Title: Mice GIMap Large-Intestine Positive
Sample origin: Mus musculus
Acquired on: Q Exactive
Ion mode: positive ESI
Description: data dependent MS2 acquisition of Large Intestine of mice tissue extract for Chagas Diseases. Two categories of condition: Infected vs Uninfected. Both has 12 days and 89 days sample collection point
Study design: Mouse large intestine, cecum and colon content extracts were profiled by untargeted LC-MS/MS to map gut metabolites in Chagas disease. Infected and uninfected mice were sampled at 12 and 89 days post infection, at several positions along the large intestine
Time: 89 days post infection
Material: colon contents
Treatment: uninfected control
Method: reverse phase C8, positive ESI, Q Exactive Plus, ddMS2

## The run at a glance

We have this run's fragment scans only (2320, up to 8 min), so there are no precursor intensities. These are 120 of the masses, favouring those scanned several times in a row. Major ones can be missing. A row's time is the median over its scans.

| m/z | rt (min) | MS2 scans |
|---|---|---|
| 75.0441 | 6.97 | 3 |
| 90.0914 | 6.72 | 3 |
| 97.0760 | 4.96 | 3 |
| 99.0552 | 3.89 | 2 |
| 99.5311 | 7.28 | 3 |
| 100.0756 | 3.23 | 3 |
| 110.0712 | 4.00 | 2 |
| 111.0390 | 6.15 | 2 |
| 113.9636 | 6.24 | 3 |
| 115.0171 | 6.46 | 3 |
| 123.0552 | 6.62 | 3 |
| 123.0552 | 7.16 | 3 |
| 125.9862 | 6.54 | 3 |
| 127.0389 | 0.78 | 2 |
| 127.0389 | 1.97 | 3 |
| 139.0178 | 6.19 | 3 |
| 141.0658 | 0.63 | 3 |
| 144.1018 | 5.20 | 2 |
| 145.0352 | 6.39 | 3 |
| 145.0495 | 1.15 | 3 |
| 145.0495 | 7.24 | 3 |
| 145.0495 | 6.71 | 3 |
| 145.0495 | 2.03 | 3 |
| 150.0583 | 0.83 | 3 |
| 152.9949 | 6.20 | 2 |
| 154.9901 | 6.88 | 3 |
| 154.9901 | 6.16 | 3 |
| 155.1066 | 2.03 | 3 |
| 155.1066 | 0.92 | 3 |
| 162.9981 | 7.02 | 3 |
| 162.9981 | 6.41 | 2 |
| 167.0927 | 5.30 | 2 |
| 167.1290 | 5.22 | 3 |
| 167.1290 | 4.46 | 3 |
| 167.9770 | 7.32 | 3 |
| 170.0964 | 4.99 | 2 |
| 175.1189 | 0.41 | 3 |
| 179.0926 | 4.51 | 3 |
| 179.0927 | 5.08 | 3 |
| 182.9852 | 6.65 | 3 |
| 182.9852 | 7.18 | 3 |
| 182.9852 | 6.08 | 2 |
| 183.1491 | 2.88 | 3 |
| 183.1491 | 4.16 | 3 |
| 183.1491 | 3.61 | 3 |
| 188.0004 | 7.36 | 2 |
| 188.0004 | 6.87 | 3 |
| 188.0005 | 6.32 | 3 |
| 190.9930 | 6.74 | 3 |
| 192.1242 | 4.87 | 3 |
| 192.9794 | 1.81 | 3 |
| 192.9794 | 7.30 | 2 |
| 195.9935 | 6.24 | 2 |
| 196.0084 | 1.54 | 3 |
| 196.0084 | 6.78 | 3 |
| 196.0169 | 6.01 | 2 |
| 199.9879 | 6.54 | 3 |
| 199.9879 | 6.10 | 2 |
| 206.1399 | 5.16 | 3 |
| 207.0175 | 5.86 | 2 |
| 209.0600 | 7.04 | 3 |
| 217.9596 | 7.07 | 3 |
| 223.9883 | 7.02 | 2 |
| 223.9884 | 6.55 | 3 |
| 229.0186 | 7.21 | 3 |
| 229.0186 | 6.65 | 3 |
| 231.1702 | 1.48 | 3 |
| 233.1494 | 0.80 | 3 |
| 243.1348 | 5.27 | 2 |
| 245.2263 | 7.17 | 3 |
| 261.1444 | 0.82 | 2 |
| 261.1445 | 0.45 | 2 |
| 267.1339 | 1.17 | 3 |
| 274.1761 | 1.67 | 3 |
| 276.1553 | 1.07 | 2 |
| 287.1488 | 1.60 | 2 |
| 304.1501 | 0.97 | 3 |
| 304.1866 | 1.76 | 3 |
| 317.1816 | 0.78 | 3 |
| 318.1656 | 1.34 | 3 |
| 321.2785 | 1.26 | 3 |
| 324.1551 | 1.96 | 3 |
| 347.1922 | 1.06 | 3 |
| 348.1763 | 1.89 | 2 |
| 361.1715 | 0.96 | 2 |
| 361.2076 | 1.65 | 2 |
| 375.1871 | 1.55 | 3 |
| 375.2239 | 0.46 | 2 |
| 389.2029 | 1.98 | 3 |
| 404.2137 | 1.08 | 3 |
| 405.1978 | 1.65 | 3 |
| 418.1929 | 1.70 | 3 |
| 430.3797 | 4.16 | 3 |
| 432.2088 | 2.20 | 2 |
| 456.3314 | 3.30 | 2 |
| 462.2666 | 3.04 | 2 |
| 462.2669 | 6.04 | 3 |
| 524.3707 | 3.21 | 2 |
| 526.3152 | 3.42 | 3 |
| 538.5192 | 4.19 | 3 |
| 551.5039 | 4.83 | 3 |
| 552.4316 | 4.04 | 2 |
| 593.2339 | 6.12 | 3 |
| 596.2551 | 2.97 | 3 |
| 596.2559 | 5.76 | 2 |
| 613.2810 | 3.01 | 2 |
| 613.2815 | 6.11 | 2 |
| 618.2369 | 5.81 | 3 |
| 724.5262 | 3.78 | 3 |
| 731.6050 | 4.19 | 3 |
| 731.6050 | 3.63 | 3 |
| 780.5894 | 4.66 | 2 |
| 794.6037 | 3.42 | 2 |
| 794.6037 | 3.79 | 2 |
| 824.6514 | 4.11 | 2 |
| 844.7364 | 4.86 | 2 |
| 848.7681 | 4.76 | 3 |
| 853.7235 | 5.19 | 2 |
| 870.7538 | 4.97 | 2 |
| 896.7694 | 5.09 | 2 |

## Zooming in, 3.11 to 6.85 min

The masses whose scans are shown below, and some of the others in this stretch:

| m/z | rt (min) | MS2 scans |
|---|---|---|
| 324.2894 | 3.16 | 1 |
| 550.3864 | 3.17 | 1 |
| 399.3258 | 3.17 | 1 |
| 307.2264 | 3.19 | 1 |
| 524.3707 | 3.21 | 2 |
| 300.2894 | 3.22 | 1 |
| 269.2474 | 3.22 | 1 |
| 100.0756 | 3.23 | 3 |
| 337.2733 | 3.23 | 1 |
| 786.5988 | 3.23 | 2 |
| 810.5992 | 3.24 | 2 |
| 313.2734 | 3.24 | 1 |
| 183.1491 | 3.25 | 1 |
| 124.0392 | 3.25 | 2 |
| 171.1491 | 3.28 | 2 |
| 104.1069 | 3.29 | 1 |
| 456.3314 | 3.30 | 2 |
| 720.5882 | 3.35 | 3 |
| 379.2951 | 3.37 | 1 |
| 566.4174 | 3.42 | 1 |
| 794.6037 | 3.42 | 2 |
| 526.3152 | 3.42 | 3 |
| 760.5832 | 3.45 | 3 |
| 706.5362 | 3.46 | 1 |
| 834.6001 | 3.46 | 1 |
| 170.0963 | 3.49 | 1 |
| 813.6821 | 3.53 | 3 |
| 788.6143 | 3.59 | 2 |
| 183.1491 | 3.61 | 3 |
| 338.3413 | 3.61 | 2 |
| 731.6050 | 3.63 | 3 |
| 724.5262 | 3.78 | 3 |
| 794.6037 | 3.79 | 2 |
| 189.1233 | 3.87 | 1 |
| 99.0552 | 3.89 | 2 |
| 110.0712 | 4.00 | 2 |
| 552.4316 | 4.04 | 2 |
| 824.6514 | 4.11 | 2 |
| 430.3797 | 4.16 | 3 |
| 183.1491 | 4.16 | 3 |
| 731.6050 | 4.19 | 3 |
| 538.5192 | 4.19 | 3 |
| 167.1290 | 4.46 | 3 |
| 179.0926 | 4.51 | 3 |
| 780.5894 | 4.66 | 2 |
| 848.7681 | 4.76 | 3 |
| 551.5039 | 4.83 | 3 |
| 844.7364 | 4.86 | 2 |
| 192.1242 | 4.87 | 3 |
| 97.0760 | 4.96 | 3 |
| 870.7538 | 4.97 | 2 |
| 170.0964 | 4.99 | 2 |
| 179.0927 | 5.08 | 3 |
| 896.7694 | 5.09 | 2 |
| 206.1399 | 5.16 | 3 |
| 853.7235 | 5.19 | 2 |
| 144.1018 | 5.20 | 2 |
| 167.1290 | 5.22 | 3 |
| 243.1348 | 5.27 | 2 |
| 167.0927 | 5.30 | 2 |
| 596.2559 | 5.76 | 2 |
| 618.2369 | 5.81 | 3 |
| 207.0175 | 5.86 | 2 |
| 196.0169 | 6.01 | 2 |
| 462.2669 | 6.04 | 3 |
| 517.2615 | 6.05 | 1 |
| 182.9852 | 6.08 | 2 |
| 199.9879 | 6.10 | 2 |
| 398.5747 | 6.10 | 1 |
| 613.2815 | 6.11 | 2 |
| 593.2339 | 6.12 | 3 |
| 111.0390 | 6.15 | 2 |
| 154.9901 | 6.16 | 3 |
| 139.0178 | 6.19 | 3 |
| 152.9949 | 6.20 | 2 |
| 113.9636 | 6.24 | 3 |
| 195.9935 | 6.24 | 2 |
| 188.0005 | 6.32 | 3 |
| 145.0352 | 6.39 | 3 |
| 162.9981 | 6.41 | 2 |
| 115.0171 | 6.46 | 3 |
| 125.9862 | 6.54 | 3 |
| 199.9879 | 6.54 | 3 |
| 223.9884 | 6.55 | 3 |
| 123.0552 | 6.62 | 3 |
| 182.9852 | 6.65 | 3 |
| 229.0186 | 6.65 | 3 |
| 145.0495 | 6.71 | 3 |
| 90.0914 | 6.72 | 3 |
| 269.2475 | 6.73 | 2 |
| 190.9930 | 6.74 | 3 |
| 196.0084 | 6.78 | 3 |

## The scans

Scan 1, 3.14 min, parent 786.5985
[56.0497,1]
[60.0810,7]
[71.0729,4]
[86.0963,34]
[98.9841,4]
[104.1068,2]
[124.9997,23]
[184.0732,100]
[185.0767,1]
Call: Fragments are those of a phosphatidylcholine. Mass fits PC 36:2, C44H84NO8P, as [M+H]+.
Assigned peaks:
60.0810 = C3H10N+
86.0963 = C5H12N+
98.9841 = H4O4P+
124.9997 = C2H6O4P+
184.0732 = C5H15NO4P+

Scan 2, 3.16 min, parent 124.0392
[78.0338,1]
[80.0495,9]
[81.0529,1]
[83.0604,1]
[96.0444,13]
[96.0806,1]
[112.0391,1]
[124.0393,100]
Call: The ion is C6H6NO2+. (p = 1.00).
Assigned peaks:
78.0338 = C5H4N+
80.0495 = C5H6N+
96.0444 = C5H6NO+
124.0393 = precursor

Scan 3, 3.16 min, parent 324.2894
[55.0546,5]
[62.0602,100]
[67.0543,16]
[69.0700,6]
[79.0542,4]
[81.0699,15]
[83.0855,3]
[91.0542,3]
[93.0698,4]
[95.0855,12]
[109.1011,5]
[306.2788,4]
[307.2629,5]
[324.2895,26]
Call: Lipid NAE 18:2 (C20H37NO2, [M+H]+); chains and positions are not fixed. (p = 0.99).
Assigned peaks:
55.0546 = C4H7+
62.0602 = C2H8NO+
67.0543 = C5H7+
69.0700 = C5H9+
81.0699 = C6H9+
95.0855 = C7H11+
109.1011 = C8H13+
307.2629 = C20H35O2+
324.2895 = precursor

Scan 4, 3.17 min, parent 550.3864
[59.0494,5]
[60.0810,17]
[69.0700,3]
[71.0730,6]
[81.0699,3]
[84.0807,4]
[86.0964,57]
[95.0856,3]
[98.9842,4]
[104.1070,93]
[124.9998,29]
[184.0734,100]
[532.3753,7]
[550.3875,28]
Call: Fragments are those of a lysophosphatidylcholine. Mass fits LPC 20:1, C28H56NO7P, as [M+H]+.
Assigned peaks:
59.0494 = C3H7O+
60.0810 = C3H10N+
84.0807 = C5H10N+
86.0964 = C5H12N+
104.1070 = C5H14NO+
124.9998 = C2H6O4P+
184.0734 = C5H15NO4P+
532.3753 = C28H55NO6P+
550.3875 = precursor

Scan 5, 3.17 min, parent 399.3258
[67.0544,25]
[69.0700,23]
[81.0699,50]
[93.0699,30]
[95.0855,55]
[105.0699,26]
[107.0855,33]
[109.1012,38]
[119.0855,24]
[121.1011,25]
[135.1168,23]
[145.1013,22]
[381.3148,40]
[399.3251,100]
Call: Precursor ion composition C27H43O2+; no structure assigned.
Assigned peaks:
67.0544 = C5H7+
69.0700 = C5H9+
81.0699 = C6H9+
93.0699 = C7H9+
95.0855 = C7H11+
105.0699 = C8H9+
107.0855 = C8H11+
109.1012 = C8H13+
119.0855 = C9H11+
121.1011 = C9H13+
135.1168 = C10H15+
145.1013 = C11H13+
381.3148 = C27H41O+
399.3251 = precursor

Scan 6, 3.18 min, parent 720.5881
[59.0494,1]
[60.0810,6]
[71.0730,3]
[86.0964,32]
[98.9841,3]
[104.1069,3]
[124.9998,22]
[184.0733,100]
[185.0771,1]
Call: [M+H]+ of PC O-32:0, C40H82NO7P (rule-based lipid annotation).
Assigned peaks:
60.0810 = C3H10N+
86.0964 = C5H12N+
124.9998 = C2H6O4P+
184.0733 = C5H15NO4P+

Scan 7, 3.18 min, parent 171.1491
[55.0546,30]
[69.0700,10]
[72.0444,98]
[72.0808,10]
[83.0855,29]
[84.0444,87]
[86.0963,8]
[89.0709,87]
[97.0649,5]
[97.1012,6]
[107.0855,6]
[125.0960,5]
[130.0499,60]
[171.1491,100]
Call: C9H19N2O+; most likely C9H18N2O as [M+H]+. No structure assigned. (p = 0.90).
Structure candidates for C9H18N2O [M+H]+, most likely first:
0.14 3-Cyclohexyl-1,1-dimethylurea, CN(C)C(=O)NC1CCCCC1
0.86 none of these
Assigned peaks:
55.0546 = C4H7+
69.0700 = C5H9+
72.0444 = C3H6NO+
72.0808 = C4H10N+
83.0855 = C6H11+
84.0444 = C4H6NO+
86.0963 = C5H12N+
89.0709 = C3H9N2O+
97.0649 = C6H9O+
97.1012 = C7H13+
107.0855 = C8H11+
125.0960 = C8H13O+
171.1491 = precursor

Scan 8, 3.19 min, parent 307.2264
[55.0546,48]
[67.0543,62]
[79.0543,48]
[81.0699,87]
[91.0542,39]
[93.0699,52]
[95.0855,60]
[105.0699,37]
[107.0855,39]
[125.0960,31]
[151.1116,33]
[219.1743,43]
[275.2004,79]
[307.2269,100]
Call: The ion is C19H31O3+. (p = 1.00).
Assigned peaks:
55.0546 = C4H7+
67.0543 = C5H7+
79.0543 = C6H7+
81.0699 = C6H9+
91.0542 = C7H7+
93.0699 = C7H9+
95.0855 = C7H11+
105.0699 = C8H9+
107.0855 = C8H11+
125.0960 = C8H13O+
151.1116 = C10H15O+
219.1743 = C15H23O+
275.2004 = C18H27O2+
307.2269 = precursor

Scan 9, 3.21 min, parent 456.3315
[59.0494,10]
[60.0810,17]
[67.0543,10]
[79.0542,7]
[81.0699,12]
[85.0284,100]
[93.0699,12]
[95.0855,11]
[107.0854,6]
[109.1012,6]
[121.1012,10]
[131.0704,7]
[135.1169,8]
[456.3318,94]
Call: [M+H]+ of CAR 18:2;O2, C25H45NO6 (rule-based lipid annotation).
Assigned peaks:
59.0494 = C3H7O+
60.0810 = C3H10N+
67.0543 = C5H7+
79.0542 = C6H7+
81.0699 = C6H9+
85.0284 = C4H5O2+
93.0699 = C7H9+
95.0855 = C7H11+
107.0854 = C8H11+
109.1012 = C8H13+
121.1012 = C9H13+
131.0704 = C6H11O3+
135.1169 = C10H15+
456.3318 = precursor

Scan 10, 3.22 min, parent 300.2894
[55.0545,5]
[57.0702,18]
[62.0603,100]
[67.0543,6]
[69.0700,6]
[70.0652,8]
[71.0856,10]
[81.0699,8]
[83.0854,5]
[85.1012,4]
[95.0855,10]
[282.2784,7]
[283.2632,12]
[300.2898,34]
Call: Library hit: Palmitoylethanolamide; C18H37NO2; [M+H]+; CCCCCCCCCCCCCCCC(=O)NCCO. In shorthand, NAE 16:0. The spectrum does not place double bonds or branches. Class: Organic acids and derivatives / Carboximidic acids and derivatives.
Assigned peaks:
55.0545 = C4H7+
57.0702 = C4H9+
62.0603 = C2H8NO+
67.0543 = C5H7+
69.0700 = C5H9+
71.0856 = C5H11+
81.0699 = C6H9+
83.0854 = C6H11+
85.1012 = C6H13+
95.0855 = C7H11+
282.2784 = C18H36NO+
283.2632 = C18H35O2+
300.2898 = precursor

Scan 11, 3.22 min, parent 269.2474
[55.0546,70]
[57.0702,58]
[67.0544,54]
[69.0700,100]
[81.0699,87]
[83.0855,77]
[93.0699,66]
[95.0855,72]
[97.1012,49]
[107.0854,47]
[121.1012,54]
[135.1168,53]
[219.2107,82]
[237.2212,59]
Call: The ion is C17H33O2+. (p = 1.00).
Structure candidates for C17H34O3 [M+H-H2O]+, most likely first:
0.07 methyl 7-hydroxyhexadecanoate, CCCCCCCCCC(O)CCCCCC(=O)OC
0.07 methyl 10-hydroxyhexadecanoate, CCCCCCC(O)CCCCCCCCC(=O)OC
0.06 methyl 8-hydroxyhexadecanoate, CCCCCCCCC(O)CCCCCCC(=O)OC
0.05 methyl 6-hydroxyhexadecanoate, CCCCCCCCCCC(O)CCCCC(=O)OC
0.03 methyl 9-hydroxyhexadecanoate, CCCCCCCC(O)CCCCCCCC(=O)OC
0.72 none of these
Assigned peaks:
55.0546 = C4H7+
57.0702 = C4H9+
67.0544 = C5H7+
69.0700 = C5H9+
81.0699 = C6H9+
83.0855 = C6H11+
93.0699 = C7H9+
95.0855 = C7H11+
97.1012 = C7H13+
107.0854 = C8H11+
121.1012 = C9H13+
135.1168 = C10H15+
219.2107 = C16H27+
237.2212 = C16H29O+

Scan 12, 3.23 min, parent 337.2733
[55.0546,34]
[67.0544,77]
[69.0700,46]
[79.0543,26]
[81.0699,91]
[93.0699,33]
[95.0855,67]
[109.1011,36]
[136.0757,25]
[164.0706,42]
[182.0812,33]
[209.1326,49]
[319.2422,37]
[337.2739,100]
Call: The ion is C21H37O3+. (p = 0.92).
Assigned peaks:
55.0546 = C4H7+
67.0544 = C5H7+
69.0700 = C5H9+
79.0543 = C6H7+
81.0699 = C6H9+
93.0699 = C7H9+
95.0855 = C7H11+
109.1011 = C8H13+
337.2739 = precursor

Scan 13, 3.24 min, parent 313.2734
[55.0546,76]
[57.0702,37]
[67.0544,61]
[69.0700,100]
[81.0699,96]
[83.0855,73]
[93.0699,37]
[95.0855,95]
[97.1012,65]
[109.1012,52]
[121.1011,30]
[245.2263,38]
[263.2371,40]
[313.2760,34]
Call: The ion is C19H37O3+. (p = 1.00).
Assigned peaks:
55.0546 = C4H7+
57.0702 = C4H9+
67.0544 = C5H7+
69.0700 = C5H9+
81.0699 = C6H9+
83.0855 = C6H11+
93.0699 = C7H9+
95.0855 = C7H11+
97.1012 = C7H13+
109.1012 = C8H13+
121.1011 = C9H13+
245.2263 = C18H29+
263.2371 = C18H31O+
313.2760 = precursor

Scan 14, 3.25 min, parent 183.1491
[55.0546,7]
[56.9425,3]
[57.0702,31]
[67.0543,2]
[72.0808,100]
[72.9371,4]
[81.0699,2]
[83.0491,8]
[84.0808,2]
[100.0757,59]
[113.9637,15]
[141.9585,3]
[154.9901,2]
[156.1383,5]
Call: The ion is C10H19N2O+. (p = 1.00).
Assigned peaks:
55.0546 = C4H7+
57.0702 = C4H9+
72.0808 = C4H10N+
83.0491 = C5H7O+
100.0757 = C5H10NO+
156.1383 = C9H18NO+

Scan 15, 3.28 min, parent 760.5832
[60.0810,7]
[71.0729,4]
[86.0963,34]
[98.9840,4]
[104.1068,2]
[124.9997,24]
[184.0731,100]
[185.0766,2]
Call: Level 3: PC 34:1 | C42H82NO8P | [M+H]+.
Assigned peaks:
60.0810 = C3H10N+
86.0963 = C5H12N+
98.9840 = H4O4P+
124.9997 = C2H6O4P+
184.0731 = C5H15NO4P+

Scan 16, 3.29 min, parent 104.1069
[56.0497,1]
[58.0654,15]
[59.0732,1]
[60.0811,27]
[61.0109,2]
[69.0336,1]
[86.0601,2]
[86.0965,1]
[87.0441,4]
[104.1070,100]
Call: The ion is C5H14NO+. (p = 1.00). Class: Organonitrogen compounds. Possibly formed in the source.
Assigned peaks:
58.0654 = C3H8N+
60.0811 = C3H10N+
104.1070 = precursor

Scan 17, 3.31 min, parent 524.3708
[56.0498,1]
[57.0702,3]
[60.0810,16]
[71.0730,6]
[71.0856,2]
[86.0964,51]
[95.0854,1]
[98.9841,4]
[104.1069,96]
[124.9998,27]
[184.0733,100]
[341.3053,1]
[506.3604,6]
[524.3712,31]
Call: Level 3: LPC 18:0 | C26H54NO7P | [M+H]+.
Assigned peaks:
60.0810 = C3H10N+
86.0964 = C5H12N+
104.1069 = C5H14NO+
124.9998 = C2H6O4P+
184.0733 = C5H15NO4P+
506.3604 = C26H53NO6P+
524.3712 = precursor

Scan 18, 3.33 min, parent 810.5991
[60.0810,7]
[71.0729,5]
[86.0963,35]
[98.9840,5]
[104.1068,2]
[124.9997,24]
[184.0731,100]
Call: Level 3: PC 38:4 | C46H84NO8P | [M+H]+.
Assigned peaks:
60.0810 = C3H10N+
86.0963 = C5H12N+
98.9840 = H4O4P+
124.9997 = C2H6O4P+
184.0731 = C5H15NO4P+

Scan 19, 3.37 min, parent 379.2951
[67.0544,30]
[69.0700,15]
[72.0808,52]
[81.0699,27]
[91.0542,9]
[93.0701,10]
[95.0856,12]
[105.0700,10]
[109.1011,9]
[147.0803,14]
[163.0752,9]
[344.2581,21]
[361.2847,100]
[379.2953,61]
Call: C22H39N2O3+; most likely C22H38N2O3 as [M+H]+. No structure assigned. (p = 0.73).
Assigned peaks:
67.0544 = C5H7+
69.0700 = C5H9+
72.0808 = C4H10N+
81.0699 = C6H9+
91.0542 = C7H7+
93.0701 = C7H9+
95.0856 = C7H11+
105.0700 = C8H9+
109.1011 = C8H13+
147.0803 = C10H11O+
163.0752 = C10H11O2+
344.2581 = C22H34NO2+
361.2847 = C22H37N2O2+
379.2953 = precursor

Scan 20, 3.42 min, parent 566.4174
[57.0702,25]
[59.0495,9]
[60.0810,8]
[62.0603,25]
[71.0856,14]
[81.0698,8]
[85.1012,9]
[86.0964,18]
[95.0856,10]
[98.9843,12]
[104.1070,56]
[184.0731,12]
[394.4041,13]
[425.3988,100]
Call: The ion is C29H61NO7P+. (p = 0.99). Class: Glycerophospholipids.
Assigned peaks:
57.0702 = C4H9+
59.0495 = C3H7O+
60.0810 = C3H10N+
62.0603 = C2H8NO+
71.0856 = C5H11+
81.0698 = C6H9+
85.1012 = C6H13+
86.0964 = C5H12N+
95.0856 = C7H11+
98.9843 = H4O4P+
104.1070 = C5H14NO+
184.0731 = C5H15NO4P+
394.4041 = C26H52NO+
425.3988 = C27H53O3+

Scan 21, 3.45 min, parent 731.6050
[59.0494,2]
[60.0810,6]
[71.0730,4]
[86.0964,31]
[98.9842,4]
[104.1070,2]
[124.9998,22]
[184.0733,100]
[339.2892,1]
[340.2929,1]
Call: [M+H]+ of SM 36:1;O2, C41H83N2O6P (rule-based lipid annotation).
Assigned peaks:
60.0810 = C3H10N+
86.0964 = C5H12N+
124.9998 = C2H6O4P+
184.0733 = C5H15NO4P+

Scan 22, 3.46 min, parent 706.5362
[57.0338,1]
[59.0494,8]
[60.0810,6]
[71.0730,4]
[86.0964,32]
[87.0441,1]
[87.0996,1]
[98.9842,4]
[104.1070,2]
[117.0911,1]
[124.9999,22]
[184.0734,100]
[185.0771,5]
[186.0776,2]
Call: phosphatidylcholine; PC 30:0; C38H76NO8P; [M+H]+.
Assigned peaks:
59.0494 = C3H7O+
60.0810 = C3H10N+
86.0964 = C5H12N+
124.9999 = C2H6O4P+
184.0734 = C5H15NO4P+

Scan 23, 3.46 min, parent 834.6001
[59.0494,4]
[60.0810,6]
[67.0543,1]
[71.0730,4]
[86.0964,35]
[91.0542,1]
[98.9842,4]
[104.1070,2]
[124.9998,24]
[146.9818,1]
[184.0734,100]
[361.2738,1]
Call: Fragments are those of a phosphatidylcholine. Mass fits PC 40:6, C48H84NO8P, as [M+H]+.
Assigned peaks:
60.0810 = C3H10N+
86.0964 = C5H12N+
98.9842 = H4O4P+
124.9998 = C2H6O4P+
184.0734 = C5H15NO4P+

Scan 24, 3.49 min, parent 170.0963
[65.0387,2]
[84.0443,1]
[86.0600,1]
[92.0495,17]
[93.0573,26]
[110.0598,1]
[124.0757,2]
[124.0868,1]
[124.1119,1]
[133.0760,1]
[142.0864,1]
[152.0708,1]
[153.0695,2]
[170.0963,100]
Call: The ion is C12H12N+. (p = 1.00).
Assigned peaks:
65.0387 = C5H5+
92.0495 = C6H6N+
93.0573 = C6H7N+•
153.0695 = C12H9+
170.0963 = precursor

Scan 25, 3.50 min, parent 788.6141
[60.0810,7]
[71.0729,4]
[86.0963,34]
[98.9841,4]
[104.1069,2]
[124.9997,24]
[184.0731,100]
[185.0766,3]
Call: phosphatidylcholine; PC 36:1; C44H86NO8P; [M+H]+.
Assigned peaks:
60.0810 = C3H10N+
86.0963 = C5H12N+
98.9841 = H4O4P+
124.9997 = C2H6O4P+
184.0731 = C5H15NO4P+

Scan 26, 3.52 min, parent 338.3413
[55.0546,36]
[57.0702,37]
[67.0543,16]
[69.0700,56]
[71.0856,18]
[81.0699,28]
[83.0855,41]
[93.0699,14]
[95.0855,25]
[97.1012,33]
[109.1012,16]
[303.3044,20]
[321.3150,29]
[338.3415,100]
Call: C22H43NO, seen as [M+H]+: FA 22:1 amide.
Assigned peaks:
55.0546 = C4H7+
57.0702 = C4H9+
67.0543 = C5H7+
69.0700 = C5H9+
71.0856 = C5H11+
81.0699 = C6H9+
83.0855 = C6H11+
93.0699 = C7H9+
95.0855 = C7H11+
97.1012 = C7H13+
109.1012 = C8H13+
303.3044 = C22H39+
321.3150 = C22H41O+
338.3415 = precursor

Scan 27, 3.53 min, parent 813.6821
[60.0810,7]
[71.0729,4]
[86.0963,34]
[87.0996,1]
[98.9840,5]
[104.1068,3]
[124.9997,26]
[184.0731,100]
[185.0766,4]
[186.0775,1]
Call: Lipid: SM 42:2;O2 (C47H93N2O6P, [M+H]+).
Assigned peaks:
60.0810 = C3H10N+
86.0963 = C5H12N+
98.9840 = H4O4P+
124.9997 = C2H6O4P+
184.0731 = C5H15NO4P+

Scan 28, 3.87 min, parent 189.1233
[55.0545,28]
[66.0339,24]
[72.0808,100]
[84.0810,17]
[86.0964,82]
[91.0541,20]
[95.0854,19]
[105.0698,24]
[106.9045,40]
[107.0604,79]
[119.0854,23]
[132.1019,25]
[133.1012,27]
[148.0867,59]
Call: Tentative formulas, best first: C8H17N2O3+, score 0.75. The first would be C8H16N2O3 as [M+H]+. Assuming C8H17N2O3+: assigned ions: 132.1019 C6H14NO2+, 107.0604 C6H7N2+, 95.0854 C7H11+, 91.0541 C7H7+, 86.0964 C5H12N+, 84.0810 C5H10N+, 72.0808 C4H10N+, 66.0339 C4H4N+, 55.0545 C4H7+.

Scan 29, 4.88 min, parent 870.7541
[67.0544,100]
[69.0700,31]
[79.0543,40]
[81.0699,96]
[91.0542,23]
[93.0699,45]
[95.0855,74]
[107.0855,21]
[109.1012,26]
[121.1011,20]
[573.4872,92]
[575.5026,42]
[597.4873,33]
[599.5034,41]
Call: Tentative composition C53H101NNaO6+. This ion alone may not settle the call. (p = 0.86).
Assigned peaks:
67.0544 = C5H7+
69.0700 = C5H9+
79.0543 = C6H7+
81.0699 = C6H9+
91.0542 = C7H7+
93.0699 = C7H9+
95.0855 = C7H11+
107.0855 = C8H11+
109.1012 = C8H13+
121.1011 = C9H13+
597.4873 = C37H66NaO4+

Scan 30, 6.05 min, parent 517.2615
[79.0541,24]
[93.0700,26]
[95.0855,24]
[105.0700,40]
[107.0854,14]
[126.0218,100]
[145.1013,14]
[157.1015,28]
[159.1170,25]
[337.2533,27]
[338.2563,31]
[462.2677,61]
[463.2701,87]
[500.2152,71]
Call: Tentative composition C21H37N6O9+. The call may need more than this one scan. (p = 0.65).
Assigned peaks:
79.0541 = C6H7+
93.0700 = C7H9+
95.0855 = C7H11+
105.0700 = C8H9+
107.0854 = C8H11+
145.1013 = C11H13+
157.1015 = C12H13+
159.1170 = C12H15+
338.2563 = C19H34N2O3+•

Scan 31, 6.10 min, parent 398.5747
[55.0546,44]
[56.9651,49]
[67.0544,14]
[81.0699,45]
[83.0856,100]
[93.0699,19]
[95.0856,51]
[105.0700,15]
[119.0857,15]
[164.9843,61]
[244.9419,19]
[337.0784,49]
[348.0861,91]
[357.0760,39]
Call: Fragments with one fitting formula: 119.0857 C9H11+, 105.0700 C8H9+, 95.0856 C7H11+, 93.0699 C7H9+, 83.0856 C6H11+, 81.0699 C6H9+, 67.0544 C5H7+, 55.0546 C4H7+.

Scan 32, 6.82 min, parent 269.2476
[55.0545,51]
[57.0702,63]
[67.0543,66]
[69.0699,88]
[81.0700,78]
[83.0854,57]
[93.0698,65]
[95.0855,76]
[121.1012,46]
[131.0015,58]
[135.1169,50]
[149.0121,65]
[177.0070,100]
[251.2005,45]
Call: Tentative composition C17H33O2+. (p = 0.69).
Assigned peaks:
55.0545 = C4H7+
57.0702 = C4H9+
67.0543 = C5H7+
69.0699 = C5H9+
81.0700 = C6H9+
83.0854 = C6H11+
93.0698 = C7H9+
95.0855 = C7H11+
121.1012 = C9H13+
135.1169 = C10H15+

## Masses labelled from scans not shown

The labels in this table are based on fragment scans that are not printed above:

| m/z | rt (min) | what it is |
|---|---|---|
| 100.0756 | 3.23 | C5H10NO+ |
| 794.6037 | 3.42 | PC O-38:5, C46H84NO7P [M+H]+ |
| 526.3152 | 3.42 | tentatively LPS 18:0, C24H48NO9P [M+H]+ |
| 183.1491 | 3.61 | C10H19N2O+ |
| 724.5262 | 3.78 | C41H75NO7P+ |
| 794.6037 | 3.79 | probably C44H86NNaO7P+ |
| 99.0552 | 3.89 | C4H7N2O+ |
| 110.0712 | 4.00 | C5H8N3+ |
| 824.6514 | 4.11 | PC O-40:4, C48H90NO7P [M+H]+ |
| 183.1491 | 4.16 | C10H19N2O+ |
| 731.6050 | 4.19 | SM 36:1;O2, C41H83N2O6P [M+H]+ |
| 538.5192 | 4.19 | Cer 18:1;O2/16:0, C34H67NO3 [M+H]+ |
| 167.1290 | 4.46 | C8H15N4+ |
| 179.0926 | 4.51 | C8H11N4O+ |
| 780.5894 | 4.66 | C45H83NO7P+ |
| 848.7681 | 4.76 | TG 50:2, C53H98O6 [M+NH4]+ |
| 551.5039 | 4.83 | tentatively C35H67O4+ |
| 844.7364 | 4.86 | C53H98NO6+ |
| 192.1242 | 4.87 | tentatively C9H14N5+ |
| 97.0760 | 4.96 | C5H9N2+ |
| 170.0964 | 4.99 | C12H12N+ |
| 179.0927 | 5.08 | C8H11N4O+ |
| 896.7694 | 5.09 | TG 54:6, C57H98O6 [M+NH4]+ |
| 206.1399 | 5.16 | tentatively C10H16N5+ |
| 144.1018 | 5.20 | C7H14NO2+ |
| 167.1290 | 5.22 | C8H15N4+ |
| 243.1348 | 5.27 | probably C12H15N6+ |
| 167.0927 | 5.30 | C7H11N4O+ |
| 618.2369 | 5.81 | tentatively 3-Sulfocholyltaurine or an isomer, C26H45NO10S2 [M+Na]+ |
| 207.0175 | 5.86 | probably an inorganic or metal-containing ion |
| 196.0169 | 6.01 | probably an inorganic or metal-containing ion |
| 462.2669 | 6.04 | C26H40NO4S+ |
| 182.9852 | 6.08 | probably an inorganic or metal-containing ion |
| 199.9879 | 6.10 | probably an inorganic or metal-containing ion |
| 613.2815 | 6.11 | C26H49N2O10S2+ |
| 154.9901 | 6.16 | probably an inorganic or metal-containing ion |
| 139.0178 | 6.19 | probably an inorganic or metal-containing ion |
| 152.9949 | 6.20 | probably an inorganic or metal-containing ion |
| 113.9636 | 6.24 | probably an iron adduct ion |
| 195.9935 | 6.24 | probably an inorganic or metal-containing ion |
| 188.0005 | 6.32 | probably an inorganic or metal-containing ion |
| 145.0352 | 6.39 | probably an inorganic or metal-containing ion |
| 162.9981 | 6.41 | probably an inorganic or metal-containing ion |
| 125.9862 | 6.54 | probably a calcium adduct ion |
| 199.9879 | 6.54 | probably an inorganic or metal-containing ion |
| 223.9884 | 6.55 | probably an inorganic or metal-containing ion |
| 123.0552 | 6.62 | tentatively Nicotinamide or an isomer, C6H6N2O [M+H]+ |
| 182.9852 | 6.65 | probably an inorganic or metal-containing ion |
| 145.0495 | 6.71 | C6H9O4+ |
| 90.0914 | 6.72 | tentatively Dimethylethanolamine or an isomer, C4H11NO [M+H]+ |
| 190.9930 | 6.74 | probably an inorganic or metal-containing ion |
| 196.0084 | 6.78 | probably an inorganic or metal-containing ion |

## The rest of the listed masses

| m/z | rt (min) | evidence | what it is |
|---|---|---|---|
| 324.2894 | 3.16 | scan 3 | NAE 18:2, C20H37NO2 [M+H]+ |
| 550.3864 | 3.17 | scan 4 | LPC 20:1, C28H56NO7P [M+H]+ |
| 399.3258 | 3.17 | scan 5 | C27H43O2+ |
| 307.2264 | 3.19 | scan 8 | C19H31O3+ |
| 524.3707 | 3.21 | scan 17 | LPC 18:0, C26H54NO7P [M+H]+ |
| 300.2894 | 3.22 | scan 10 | putatively Palmitoylethanolamide or an isomer, C18H37NO2 [M+H]+ |
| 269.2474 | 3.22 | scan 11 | C17H33O2+ |
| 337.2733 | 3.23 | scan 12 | C21H37O3+ |
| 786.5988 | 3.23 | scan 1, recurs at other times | PC 36:2, C44H84NO8P [M+H]+ (perhaps background, or a peak's tail) |
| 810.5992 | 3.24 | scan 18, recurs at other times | PC 38:4, C46H84NO8P [M+H]+ (perhaps background, or a peak's tail) |
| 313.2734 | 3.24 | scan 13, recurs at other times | C19H37O3+ (perhaps background, or a peak's tail) |
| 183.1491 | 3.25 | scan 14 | C10H19N2O+ |
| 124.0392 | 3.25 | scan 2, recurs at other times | C6H6NO2+ (perhaps background, or a peak's tail) |
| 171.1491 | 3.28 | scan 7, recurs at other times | probably C9H18N2O [M+H]+ (perhaps background, or a peak's tail) |
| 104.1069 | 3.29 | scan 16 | C5H14NO+ |
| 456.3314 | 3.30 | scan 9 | CAR 18:2;O2, C25H45NO6 [M+H]+ |
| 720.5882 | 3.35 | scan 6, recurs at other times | PC O-32:0, C40H82NO7P [M+H]+ (perhaps background, or a peak's tail) |
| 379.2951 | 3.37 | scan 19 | probably C22H38N2O3 [M+H]+ |
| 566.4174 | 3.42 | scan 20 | C29H61NO7P+ |
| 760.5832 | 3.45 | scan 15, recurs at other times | PC 34:1, C42H82NO8P [M+H]+ (perhaps background, or a peak's tail) |
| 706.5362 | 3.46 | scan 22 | PC 30:0, C38H76NO8P [M+H]+ |
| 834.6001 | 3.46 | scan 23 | PC 40:6, C48H84NO8P [M+H]+ |
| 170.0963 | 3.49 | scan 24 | C12H12N+ |
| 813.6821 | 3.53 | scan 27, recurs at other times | SM 42:2;O2, C47H93N2O6P [M+H]+ (perhaps background, or a peak's tail) |
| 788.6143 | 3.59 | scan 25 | PC 36:1, C44H86NO8P [M+H]+ |
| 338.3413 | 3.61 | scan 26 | putatively FA 22:1 amide, C22H43NO [M+H]+, usually a lab contaminant |
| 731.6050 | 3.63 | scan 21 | SM 36:1;O2, C41H83N2O6P [M+H]+ |
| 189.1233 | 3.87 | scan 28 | unknown |
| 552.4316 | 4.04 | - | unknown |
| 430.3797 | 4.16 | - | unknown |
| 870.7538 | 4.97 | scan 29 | tentatively C53H101NNaO6+ |
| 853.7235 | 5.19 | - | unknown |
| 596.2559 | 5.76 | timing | probably [M+H]+ of the molecule that gives 618.2369 (tentatively 3-Sulfocholyltaurine or an isomer) |
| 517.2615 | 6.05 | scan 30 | tentatively C21H37N6O9+ |
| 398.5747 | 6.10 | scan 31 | unknown |
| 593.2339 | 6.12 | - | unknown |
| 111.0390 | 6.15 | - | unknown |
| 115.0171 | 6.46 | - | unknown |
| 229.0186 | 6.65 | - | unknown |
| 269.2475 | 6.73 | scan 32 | tentatively C17H33O2+ |

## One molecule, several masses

- At 5.81 min, 2 masses probably come from one molecule, tentatively 3-Sulfocholyltaurine or an isomer (C26H45NO10S2): 618.2369 [M+Na]+ and 596.2559 [M+H]+.